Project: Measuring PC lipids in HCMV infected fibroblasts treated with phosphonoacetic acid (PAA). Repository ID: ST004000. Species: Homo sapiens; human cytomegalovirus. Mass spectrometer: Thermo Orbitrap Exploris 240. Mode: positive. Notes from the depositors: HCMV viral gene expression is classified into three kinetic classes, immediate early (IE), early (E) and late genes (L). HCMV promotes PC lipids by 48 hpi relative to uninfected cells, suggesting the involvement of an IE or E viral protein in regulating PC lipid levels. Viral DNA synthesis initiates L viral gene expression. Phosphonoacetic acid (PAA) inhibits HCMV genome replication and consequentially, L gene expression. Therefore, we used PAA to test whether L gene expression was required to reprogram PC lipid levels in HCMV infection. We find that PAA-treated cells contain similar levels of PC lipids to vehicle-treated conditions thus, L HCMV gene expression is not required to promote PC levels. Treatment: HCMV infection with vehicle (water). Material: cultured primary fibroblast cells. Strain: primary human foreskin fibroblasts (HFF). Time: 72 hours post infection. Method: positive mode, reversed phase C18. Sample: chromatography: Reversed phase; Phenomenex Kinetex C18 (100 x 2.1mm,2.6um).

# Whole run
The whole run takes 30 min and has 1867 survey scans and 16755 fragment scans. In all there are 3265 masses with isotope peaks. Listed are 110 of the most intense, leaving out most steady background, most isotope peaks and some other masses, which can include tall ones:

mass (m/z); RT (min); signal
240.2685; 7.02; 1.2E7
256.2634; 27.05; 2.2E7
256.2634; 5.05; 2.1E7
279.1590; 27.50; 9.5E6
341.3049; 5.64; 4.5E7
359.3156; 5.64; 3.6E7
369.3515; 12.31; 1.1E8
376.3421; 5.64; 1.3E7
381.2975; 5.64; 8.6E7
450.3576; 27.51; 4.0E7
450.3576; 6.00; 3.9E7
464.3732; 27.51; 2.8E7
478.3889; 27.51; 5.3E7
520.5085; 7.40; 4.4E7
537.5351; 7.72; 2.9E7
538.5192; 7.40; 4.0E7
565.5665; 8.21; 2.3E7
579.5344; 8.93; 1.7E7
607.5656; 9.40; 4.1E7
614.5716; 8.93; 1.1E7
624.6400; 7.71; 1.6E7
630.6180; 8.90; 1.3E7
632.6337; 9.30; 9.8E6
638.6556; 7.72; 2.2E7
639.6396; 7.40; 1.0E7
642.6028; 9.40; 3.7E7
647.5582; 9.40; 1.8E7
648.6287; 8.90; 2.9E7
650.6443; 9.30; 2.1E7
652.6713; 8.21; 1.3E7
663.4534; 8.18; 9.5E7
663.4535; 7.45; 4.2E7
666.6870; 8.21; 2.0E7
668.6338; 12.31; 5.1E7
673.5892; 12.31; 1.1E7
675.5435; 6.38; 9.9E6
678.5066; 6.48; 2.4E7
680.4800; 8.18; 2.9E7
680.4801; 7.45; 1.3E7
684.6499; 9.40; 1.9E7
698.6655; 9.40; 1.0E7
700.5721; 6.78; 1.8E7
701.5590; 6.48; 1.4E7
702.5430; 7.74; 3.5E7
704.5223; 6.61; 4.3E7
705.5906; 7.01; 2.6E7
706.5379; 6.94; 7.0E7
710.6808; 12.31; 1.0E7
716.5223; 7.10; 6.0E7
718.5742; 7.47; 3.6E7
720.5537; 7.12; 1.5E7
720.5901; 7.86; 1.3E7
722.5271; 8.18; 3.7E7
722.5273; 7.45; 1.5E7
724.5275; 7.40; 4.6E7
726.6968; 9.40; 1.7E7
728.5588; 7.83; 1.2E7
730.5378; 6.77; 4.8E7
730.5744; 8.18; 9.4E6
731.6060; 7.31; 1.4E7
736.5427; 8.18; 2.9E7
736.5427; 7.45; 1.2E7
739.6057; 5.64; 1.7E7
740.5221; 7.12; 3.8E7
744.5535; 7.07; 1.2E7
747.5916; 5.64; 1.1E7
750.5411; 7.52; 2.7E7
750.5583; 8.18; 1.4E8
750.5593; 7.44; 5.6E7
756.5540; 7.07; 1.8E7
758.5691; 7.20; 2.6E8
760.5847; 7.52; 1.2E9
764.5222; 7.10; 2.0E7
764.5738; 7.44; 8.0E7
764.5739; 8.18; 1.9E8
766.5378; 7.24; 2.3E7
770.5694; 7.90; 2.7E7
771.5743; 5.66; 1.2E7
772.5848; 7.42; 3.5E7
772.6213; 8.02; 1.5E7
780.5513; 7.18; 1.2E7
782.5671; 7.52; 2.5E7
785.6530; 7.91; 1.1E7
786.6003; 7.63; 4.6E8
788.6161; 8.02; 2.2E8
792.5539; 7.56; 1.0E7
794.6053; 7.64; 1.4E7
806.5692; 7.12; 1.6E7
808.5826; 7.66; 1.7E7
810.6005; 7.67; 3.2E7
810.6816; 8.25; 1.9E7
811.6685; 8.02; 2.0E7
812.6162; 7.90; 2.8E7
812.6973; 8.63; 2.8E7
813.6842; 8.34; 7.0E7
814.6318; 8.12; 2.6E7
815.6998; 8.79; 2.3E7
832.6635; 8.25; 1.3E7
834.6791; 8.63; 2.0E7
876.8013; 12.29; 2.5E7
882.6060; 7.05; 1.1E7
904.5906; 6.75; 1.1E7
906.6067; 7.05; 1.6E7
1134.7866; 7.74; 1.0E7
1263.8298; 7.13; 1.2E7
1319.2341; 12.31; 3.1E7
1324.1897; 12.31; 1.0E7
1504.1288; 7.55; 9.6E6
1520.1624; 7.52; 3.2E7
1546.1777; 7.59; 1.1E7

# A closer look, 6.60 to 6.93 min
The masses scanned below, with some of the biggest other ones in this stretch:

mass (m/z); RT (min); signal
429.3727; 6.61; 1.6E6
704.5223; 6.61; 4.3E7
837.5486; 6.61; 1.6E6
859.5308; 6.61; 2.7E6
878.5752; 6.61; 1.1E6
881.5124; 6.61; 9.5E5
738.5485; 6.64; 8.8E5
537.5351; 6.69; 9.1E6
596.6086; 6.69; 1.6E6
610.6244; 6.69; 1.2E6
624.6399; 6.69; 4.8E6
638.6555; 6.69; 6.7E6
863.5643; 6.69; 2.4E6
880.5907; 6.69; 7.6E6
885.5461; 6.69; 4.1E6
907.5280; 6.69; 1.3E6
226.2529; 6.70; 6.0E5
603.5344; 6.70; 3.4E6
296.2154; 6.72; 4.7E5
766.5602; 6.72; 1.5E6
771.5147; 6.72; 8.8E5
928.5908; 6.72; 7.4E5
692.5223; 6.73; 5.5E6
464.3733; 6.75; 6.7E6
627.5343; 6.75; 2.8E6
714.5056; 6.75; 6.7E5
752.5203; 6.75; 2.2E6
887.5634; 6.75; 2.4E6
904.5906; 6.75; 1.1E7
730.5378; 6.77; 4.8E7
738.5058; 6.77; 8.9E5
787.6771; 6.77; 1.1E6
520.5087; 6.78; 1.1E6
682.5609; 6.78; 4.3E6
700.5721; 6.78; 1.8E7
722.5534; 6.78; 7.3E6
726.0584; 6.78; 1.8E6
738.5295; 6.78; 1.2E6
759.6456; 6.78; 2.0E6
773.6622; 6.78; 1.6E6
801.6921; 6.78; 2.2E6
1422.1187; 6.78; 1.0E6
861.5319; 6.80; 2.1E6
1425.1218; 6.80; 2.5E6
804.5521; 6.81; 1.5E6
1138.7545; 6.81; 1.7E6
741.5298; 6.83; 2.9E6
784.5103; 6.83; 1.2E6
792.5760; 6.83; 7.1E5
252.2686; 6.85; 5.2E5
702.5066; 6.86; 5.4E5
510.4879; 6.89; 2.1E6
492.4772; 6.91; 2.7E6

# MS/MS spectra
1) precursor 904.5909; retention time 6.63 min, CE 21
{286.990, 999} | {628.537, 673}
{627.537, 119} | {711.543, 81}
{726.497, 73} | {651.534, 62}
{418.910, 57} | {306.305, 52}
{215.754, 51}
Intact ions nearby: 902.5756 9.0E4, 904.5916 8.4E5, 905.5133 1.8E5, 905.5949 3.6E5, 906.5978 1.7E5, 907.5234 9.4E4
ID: Best ion formula, uncertain: C47H87NO13P+.
Fragment ions: m/z 627.537 C44H69NO+•; m/z 651.534 C36H76O7P+

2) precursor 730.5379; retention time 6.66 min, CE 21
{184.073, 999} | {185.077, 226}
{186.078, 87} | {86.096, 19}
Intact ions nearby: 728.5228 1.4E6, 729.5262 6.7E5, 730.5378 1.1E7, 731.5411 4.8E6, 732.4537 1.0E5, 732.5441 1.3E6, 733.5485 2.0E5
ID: The ion is C40H77NO8P+.
Fragment ions: m/z 184.073 C5H15NO4P+

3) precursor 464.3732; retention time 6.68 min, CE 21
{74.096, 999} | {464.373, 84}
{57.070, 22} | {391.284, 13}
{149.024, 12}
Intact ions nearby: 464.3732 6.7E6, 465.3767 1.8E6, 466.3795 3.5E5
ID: Best ion formula, uncertain: C28H50NO4+.
Fragment ions: m/z 74.096 C4H12N+; m/z 464.373 C28H50NO4+ precursor

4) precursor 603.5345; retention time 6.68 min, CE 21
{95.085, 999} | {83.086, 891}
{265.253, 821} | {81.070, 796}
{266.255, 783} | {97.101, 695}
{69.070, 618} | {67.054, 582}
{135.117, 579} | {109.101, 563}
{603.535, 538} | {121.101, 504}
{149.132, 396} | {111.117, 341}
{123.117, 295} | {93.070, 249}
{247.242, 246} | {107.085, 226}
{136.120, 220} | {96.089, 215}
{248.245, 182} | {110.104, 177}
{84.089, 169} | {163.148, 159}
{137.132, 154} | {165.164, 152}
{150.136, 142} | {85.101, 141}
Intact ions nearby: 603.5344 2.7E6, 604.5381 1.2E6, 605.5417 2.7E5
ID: The ion is C39H71O4+.
Fragment ions: m/z 67.054 C5H7+; m/z 69.070 C5H9+; m/z 81.070 C6H9+; m/z 83.086 C6H11+; m/z 85.101 C6H13+; m/z 93.070 C7H9+; m/z 95.085 C7H11+; m/z 97.101 C7H13+; m/z 107.085 C8H11+; m/z 109.101 C8H13+; m/z 111.117 C8H15+; m/z 121.101 C9H13+; m/z 123.117 C9H15+; m/z 135.117 C10H15+; m/z 137.132 C10H17+; m/z 149.132 C11H17+; m/z 163.148 C12H19+; m/z 165.164 C12H21+; m/z 247.242 C18H31+; m/z 265.253 C18H33O+; m/z 603.535 C39H71O4+ precursor

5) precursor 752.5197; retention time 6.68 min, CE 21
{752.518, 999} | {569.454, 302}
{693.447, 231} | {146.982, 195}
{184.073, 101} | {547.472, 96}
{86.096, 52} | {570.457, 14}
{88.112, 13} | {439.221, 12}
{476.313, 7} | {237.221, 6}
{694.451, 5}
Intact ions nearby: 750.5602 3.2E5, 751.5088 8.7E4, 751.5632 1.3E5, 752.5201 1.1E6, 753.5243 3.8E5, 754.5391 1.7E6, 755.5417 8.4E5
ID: C40H76NNaO8P+; most likely C40H76NO8P as [M+Na]+. No structure assigned. Class: Glycerophospholipids.
Fragment ions: m/z 86.096 C5H12N+; m/z 88.112 C5H14N+; m/z 146.982 C2H5NaO4P+; m/z 547.472 C35H63O4+; m/z 693.447 C37H67NaO8P+; m/z 752.518 C40H76NNaO8P+ precursor

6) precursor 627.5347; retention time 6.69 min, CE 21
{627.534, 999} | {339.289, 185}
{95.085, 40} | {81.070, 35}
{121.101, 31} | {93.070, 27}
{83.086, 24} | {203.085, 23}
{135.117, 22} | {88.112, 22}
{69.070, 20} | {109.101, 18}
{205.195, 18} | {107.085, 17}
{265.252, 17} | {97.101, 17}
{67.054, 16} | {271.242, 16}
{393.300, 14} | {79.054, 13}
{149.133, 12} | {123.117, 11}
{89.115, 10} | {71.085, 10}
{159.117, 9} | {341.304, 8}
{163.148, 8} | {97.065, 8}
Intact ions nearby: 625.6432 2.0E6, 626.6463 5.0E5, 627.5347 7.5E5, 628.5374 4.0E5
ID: Elutes with scan 1, whose fragments include this mass, so it may be a piece broken off in the ion source. From this scan alone: The ion is C41H71O4+. Class: Glycerolipids.
Fragment ions: m/z 67.054 C5H7+; m/z 69.070 C5H9+; m/z 71.085 C5H11+; m/z 79.054 C6H7+; m/z 81.070 C6H9+; m/z 83.086 C6H11+; m/z 93.070 C7H9+; m/z 95.085 C7H11+; m/z 97.065 C6H9O+; m/z 97.101 C7H13+; m/z 107.085 C8H11+; m/z 109.101 C8H13+; m/z 121.101 C9H13+; m/z 123.117 C9H15+; m/z 135.117 C10H15+; m/z 149.133 C11H17+; m/z 159.117 C12H15+; m/z 163.148 C12H19+; m/z 203.085 C16H11+; m/z 205.195 C15H25+; m/z 265.252 C18H33O+; m/z 271.242 C20H31+; m/z 339.289 C21H39O3+; m/z 341.304 C21H41O3+; m/z 393.300 C24H41O4+; m/z 627.534 C41H71O4+ precursor

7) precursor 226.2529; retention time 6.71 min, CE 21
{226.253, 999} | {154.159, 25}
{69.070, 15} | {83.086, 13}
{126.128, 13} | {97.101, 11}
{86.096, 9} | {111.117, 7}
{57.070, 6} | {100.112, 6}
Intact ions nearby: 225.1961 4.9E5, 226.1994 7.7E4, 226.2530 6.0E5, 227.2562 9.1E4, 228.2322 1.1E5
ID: C15H32N+; most likely C15H31N as [M+H]+. No structure assigned.
Fragment ions: m/z 57.070 C4H9+; m/z 69.070 C5H9+; m/z 83.086 C6H11+; m/z 86.096 C5H12N+; m/z 97.101 C7H13+; m/z 100.112 C6H14N+; m/z 111.117 C8H15+; m/z 126.128 C8H16N+; m/z 154.159 C10H20N+; m/z 226.253 C15H32N+ precursor

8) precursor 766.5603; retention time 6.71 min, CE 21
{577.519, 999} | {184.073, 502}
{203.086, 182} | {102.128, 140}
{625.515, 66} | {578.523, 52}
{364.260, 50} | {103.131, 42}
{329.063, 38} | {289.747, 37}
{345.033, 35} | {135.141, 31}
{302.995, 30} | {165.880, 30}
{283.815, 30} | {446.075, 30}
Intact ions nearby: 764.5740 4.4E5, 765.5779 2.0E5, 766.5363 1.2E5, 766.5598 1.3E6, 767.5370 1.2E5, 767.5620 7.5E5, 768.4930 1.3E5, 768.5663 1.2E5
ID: The ion is C40H81NO10P+. Class: Glycerophospholipids.
Fragment ions: m/z 184.073 C5H15NO4P+; m/z 203.086 C16H11+; m/z 577.519 C37H69O4+; m/z 625.515 C34H74O7P+

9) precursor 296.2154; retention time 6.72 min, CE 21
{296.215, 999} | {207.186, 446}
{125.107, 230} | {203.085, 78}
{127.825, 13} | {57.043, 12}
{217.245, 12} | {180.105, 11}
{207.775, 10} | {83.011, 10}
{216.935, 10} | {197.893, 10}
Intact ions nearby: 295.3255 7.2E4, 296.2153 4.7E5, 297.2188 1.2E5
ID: Candidate ion formulas, none certain: C16H30N3S+ 0.43.

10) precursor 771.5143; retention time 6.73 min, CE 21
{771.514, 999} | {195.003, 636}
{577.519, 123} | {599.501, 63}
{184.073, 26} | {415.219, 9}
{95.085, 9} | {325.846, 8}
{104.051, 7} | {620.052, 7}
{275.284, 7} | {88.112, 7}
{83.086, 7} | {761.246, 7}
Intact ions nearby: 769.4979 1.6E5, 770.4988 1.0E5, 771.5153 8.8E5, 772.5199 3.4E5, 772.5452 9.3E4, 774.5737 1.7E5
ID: Best ion formula, uncertain: C40H77NaO10P+.
Fragment ions: m/z 195.003 C3H9NaO6P+; m/z 577.519 C37H69O4+; m/z 599.501 C37H68NaO4+; m/z 771.514 C40H77NaO10P+ precursor

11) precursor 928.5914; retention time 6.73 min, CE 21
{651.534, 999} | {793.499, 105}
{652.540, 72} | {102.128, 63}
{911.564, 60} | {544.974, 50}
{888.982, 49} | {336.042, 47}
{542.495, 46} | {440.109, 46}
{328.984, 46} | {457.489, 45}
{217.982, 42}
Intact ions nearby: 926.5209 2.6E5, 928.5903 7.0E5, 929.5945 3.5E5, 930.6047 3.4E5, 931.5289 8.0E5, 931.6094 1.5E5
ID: Fragments are those of a phosphatidylinositol. Mass fits PI 40:6, C49H83O13P, as [M+NH4]+.
Fragment ions: m/z 102.128 C6H16N+; m/z 336.042 C18H11NO4P+; m/z 440.109 C19H23NO9P+; m/z 911.564 C49H84O13P+

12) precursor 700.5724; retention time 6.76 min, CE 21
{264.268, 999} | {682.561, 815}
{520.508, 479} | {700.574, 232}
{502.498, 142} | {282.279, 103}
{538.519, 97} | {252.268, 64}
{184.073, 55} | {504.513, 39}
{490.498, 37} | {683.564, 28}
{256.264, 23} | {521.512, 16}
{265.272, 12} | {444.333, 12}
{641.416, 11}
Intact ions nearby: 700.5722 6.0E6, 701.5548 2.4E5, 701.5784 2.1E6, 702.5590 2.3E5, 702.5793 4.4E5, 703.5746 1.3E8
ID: HexCer 18:1;O2/16:0, C40H77NO8, [M+H]+; hexosylceramide by its class-specific fragments.
Fragment ions: m/z 252.268 C17H34N+; m/z 264.268 C18H34N+; m/z 282.279 C18H36NO+; m/z 502.498 C34H64NO+; m/z 520.508 C34H66NO2+; m/z 538.519 C34H68NO3+; m/z 682.561 C40H76NO7+; m/z 700.574 C40H78NO8+ precursor

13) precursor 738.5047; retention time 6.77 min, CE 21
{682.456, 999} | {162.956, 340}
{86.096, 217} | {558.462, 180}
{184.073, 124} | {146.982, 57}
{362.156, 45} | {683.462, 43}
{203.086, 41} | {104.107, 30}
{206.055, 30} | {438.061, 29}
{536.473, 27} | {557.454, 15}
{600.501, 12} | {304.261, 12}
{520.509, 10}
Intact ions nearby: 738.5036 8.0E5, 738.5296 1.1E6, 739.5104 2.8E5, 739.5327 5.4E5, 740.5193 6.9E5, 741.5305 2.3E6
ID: The ion is C41H73NO8P+. Class: Glycerophospholipids. This scan alone may not settle the call. The spectrum may be mixed.
Fragment ions: m/z 86.096 C5H12N+; m/z 184.073 C5H15NO4P+; m/z 203.086 C16H11+; m/z 682.456 C38H67O8P+•

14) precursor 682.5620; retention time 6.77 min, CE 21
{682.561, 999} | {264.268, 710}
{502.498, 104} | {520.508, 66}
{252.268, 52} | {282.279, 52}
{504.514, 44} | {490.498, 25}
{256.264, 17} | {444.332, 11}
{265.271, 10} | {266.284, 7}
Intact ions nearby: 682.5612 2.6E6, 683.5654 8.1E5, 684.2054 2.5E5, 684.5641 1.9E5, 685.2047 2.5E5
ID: Appears at about the same time as scan 12, and the two masses fit one molecule, C40H77NO8, as [M+H]+ there and [M+H-H2O]+ here. That would make the ion C40H76NO7+.
Fragment ions: m/z 252.268 C17H34N+; m/z 264.268 C18H34N+; m/z 282.279 C18H36NO+; m/z 502.498 C34H64NO+; m/z 504.514 C34H66NO+; m/z 520.508 C34H66NO2+; m/z 682.561 C40H76NO7+ precursor

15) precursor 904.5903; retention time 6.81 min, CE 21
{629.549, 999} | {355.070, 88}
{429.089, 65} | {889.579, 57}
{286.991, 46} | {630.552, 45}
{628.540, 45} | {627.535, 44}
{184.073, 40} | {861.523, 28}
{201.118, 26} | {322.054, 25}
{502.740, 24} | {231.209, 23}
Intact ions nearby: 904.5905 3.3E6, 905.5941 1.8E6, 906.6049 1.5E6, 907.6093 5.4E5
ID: Probably PI 38:4, C47H83O13P, as [M+NH4]+. Another ion of the same compound would help confirm this.
Fragment ions: m/z 627.535 C41H71O4+; m/z 629.549 C41H73O4+

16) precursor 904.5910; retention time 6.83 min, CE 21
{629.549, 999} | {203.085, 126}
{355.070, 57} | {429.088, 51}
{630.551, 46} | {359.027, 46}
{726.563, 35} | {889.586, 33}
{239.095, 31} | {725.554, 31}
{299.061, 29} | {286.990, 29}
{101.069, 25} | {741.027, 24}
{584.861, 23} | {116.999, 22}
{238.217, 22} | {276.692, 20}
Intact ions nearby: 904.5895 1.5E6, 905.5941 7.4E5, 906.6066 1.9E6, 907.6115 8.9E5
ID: Probably PI 38:4, C47H83O13P, as [M+NH4]+. Another ion of the same compound would help confirm this.
Fragment ions: m/z 203.085 C16H11+; m/z 629.549 C41H73O4+

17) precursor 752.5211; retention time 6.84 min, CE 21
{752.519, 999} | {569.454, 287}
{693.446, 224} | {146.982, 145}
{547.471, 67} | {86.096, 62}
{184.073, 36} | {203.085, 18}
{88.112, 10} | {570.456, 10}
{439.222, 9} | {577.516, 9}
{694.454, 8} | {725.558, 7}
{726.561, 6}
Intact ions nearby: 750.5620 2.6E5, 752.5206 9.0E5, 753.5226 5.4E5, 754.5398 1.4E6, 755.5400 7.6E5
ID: C40H76NNaO8P+; most likely C40H76NO8P as [M+Na]+. No structure assigned. Class: Glycerophospholipids.
Fragment ions: m/z 86.096 C5H12N+; m/z 146.982 C2H5NaO4P+; m/z 203.085 C16H11+; m/z 693.446 C37H67NaO8P+; m/z 752.519 C40H76NNaO8P+ precursor

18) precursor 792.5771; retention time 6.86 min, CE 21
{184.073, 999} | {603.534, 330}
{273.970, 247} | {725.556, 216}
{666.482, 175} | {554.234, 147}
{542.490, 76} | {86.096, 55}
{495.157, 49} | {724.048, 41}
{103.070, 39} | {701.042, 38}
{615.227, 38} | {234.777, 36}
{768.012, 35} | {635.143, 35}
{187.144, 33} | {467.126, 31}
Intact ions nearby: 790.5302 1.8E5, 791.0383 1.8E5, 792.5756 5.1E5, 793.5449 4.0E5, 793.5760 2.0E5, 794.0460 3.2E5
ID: Precursor ion composition C42H83NO10P+; no structure assigned.
Fragment ions: m/z 86.096 C5H12N+; m/z 184.073 C5H15NO4P+; m/z 603.534 C39H71O4+

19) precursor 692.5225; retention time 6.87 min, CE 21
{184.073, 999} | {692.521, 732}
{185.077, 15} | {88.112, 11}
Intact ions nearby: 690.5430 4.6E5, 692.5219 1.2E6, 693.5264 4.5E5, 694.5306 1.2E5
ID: C37H75NO8P+; most likely C37H74NO8P as [M+H]+. No structure assigned. Class: Glycerophospholipids.
Fragment ions: m/z 184.073 C5H15NO4P+; m/z 692.521 C37H75NO8P+ precursor

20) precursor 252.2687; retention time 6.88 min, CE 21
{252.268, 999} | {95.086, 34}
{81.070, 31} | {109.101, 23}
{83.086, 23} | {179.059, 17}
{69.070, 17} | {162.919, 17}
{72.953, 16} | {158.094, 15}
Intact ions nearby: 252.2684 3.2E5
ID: The ion is C17H34N+.
Fragment ions: m/z 69.070 C5H9+; m/z 81.070 C6H9+; m/z 83.086 C6H11+; m/z 95.086 C7H11+; m/z 109.101 C8H13+; m/z 252.268 C17H34N+ precursor

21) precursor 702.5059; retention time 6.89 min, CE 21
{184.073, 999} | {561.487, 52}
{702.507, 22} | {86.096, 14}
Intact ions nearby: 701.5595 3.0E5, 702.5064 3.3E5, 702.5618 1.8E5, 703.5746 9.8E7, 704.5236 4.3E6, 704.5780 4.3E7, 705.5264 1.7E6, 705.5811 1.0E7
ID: The ion is C38H73NO8P+. Class: Glycerophospholipids.
Fragment ions: m/z 184.073 C5H15NO4P+; m/z 561.487 C36H65O4+; m/z 702.507 C38H73NO8P+ precursor

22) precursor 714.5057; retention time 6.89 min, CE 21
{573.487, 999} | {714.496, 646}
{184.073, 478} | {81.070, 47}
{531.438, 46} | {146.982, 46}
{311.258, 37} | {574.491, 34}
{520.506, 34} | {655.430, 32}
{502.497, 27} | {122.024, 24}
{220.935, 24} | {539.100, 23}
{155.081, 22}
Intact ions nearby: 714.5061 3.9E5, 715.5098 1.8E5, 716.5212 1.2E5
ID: Elutes with scan 19, and together they fit one molecule, C37H74NO8P, as [M+H]+ there and [M+Na]+ here. Without that clue: Neutral losses: C2H8NO4P to 573.487. Candidate ion formulas, none certain: C37H74NNaO8P+ 0.33.

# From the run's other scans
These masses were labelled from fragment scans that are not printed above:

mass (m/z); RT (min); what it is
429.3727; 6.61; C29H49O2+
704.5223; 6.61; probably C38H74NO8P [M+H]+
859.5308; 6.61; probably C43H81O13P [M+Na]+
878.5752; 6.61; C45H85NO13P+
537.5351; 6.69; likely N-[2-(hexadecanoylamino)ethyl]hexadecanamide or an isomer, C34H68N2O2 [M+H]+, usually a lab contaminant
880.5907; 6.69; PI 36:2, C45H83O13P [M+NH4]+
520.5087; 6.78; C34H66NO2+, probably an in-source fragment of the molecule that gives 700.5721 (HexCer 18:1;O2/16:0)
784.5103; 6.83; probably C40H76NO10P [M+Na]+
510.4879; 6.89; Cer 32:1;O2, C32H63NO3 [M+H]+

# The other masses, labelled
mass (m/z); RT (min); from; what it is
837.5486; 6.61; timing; probably [M+H]+ of the molecule that gives 859.5308 (C43H81O13P)
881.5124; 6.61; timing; probably [M+2Na-H]+ of the molecule that gives 859.5308 (C43H81O13P)
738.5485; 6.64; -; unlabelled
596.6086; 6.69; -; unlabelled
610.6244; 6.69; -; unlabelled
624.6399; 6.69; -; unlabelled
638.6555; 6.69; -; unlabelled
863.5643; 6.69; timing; probably [M+H]+ of the molecule that gives 880.5907 (PI 36:2)
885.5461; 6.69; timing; probably [M+Na]+ of the molecule that gives 880.5907 (PI 36:2)
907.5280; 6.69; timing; probably [M+2Na-H]+ of the molecule that gives 880.5907 (PI 36:2)
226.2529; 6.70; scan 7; probably C15H31N [M+H]+
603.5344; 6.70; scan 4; C39H71O4+
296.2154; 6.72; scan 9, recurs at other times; unlabelled (perhaps background, or a peak's tail)
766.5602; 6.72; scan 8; C40H81NO10P+
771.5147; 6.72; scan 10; tentatively C40H77NaO10P+
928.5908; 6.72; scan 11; PI 40:6, C49H83O13P [M+NH4]+
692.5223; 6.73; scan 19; probably C37H74NO8P [M+H]+
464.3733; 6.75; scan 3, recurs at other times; tentatively C28H50NO4+ (perhaps background, or a peak's tail)
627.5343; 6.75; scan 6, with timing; C41H71O4+, probably an in-source fragment of the molecule that gives 904.5906 (likely PI 38:4)
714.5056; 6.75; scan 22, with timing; probably [M+Na]+ of the molecule that gives 692.5223 (C37H74NO8P)
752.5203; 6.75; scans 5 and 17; probably C40H76NO8P [M+Na]+
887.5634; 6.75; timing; probably [M+H]+ of the molecule that gives 904.5906 (likely PI 38:4)
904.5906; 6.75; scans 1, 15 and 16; likely PI 38:4, C47H83O13P [M+NH4]+
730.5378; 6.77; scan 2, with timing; probably [M+H]+ of the molecule that gives 752.5203 (C40H76NO8P)
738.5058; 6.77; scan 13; probably C41H73NO8P+ (the spectrum may be mixed)
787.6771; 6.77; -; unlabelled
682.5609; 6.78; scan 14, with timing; probably [M+H-H2O]+ of the molecule that gives 700.5721 (HexCer 18:1;O2/16:0)
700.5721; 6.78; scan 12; HexCer 18:1;O2/16:0, C40H77NO8 [M+H]+
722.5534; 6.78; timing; probably [M+Na]+ of the molecule that gives 700.5721 (HexCer 18:1;O2/16:0)
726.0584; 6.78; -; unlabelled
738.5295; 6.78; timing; probably [M+K]+ of the molecule that gives 700.5721 (HexCer 18:1;O2/16:0)
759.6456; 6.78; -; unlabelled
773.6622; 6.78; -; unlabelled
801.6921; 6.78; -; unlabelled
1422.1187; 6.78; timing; probably [2M+Na]+ of the molecule that gives 700.5721 (HexCer 18:1;O2/16:0)
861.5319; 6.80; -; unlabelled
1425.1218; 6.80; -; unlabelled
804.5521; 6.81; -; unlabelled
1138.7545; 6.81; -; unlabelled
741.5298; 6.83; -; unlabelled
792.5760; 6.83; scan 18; C42H83NO10P+
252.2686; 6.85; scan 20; C17H34N+
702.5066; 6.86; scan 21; C38H73NO8P+
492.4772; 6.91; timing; probably [M+H-H2O]+ of the molecule that gives 510.4879 (Cer 32:1;O2)

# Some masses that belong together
- At 6.61 min, 3 masses probably come from one molecule, C43H81O13P: 859.5308 [M+Na]+, 837.5486 [M+H]+ and 881.5124 [M+2Na-H]+.
- At 6.69 min, 4 masses probably come from one molecule, PI 36:2 (C45H83O13P): 880.5907 [M+NH4]+, 863.5643 [M+H]+, 885.5461 [M+Na]+ and 907.5280 [M+2Na-H]+.
- At 6.73 min, 2 masses probably come from one molecule, C37H74NO8P: 692.5223 [M+H]+ and 714.5056 [M+Na]+.
- At 6.75 min, 3 masses probably come from one molecule, likely PI 38:4 (C47H83O13P): 904.5906 [M+NH4]+, 887.5634 [M+H]+ and 627.5343 fragment.
- At 6.75 min, 2 masses probably come from one molecule, C40H76NO8P: 752.5203 [M+Na]+ and 730.5378 [M+H]+.
- At 6.78 min, 6 masses probably come from one molecule, HexCer 18:1;O2/16:0 (C40H77NO8): 700.5721 [M+H]+, 722.5534 [M+Na]+, 738.5295 [M+K]+, 682.5609 [M+H-H2O]+, 1422.1187 [2M+Na]+ and 520.5087 fragment.
- At 6.89 min, 2 masses probably come from one molecule, Cer 32:1;O2 (C32H63NO3): 510.4879 [M+H]+ and 492.4772 [M+H-H2O]+.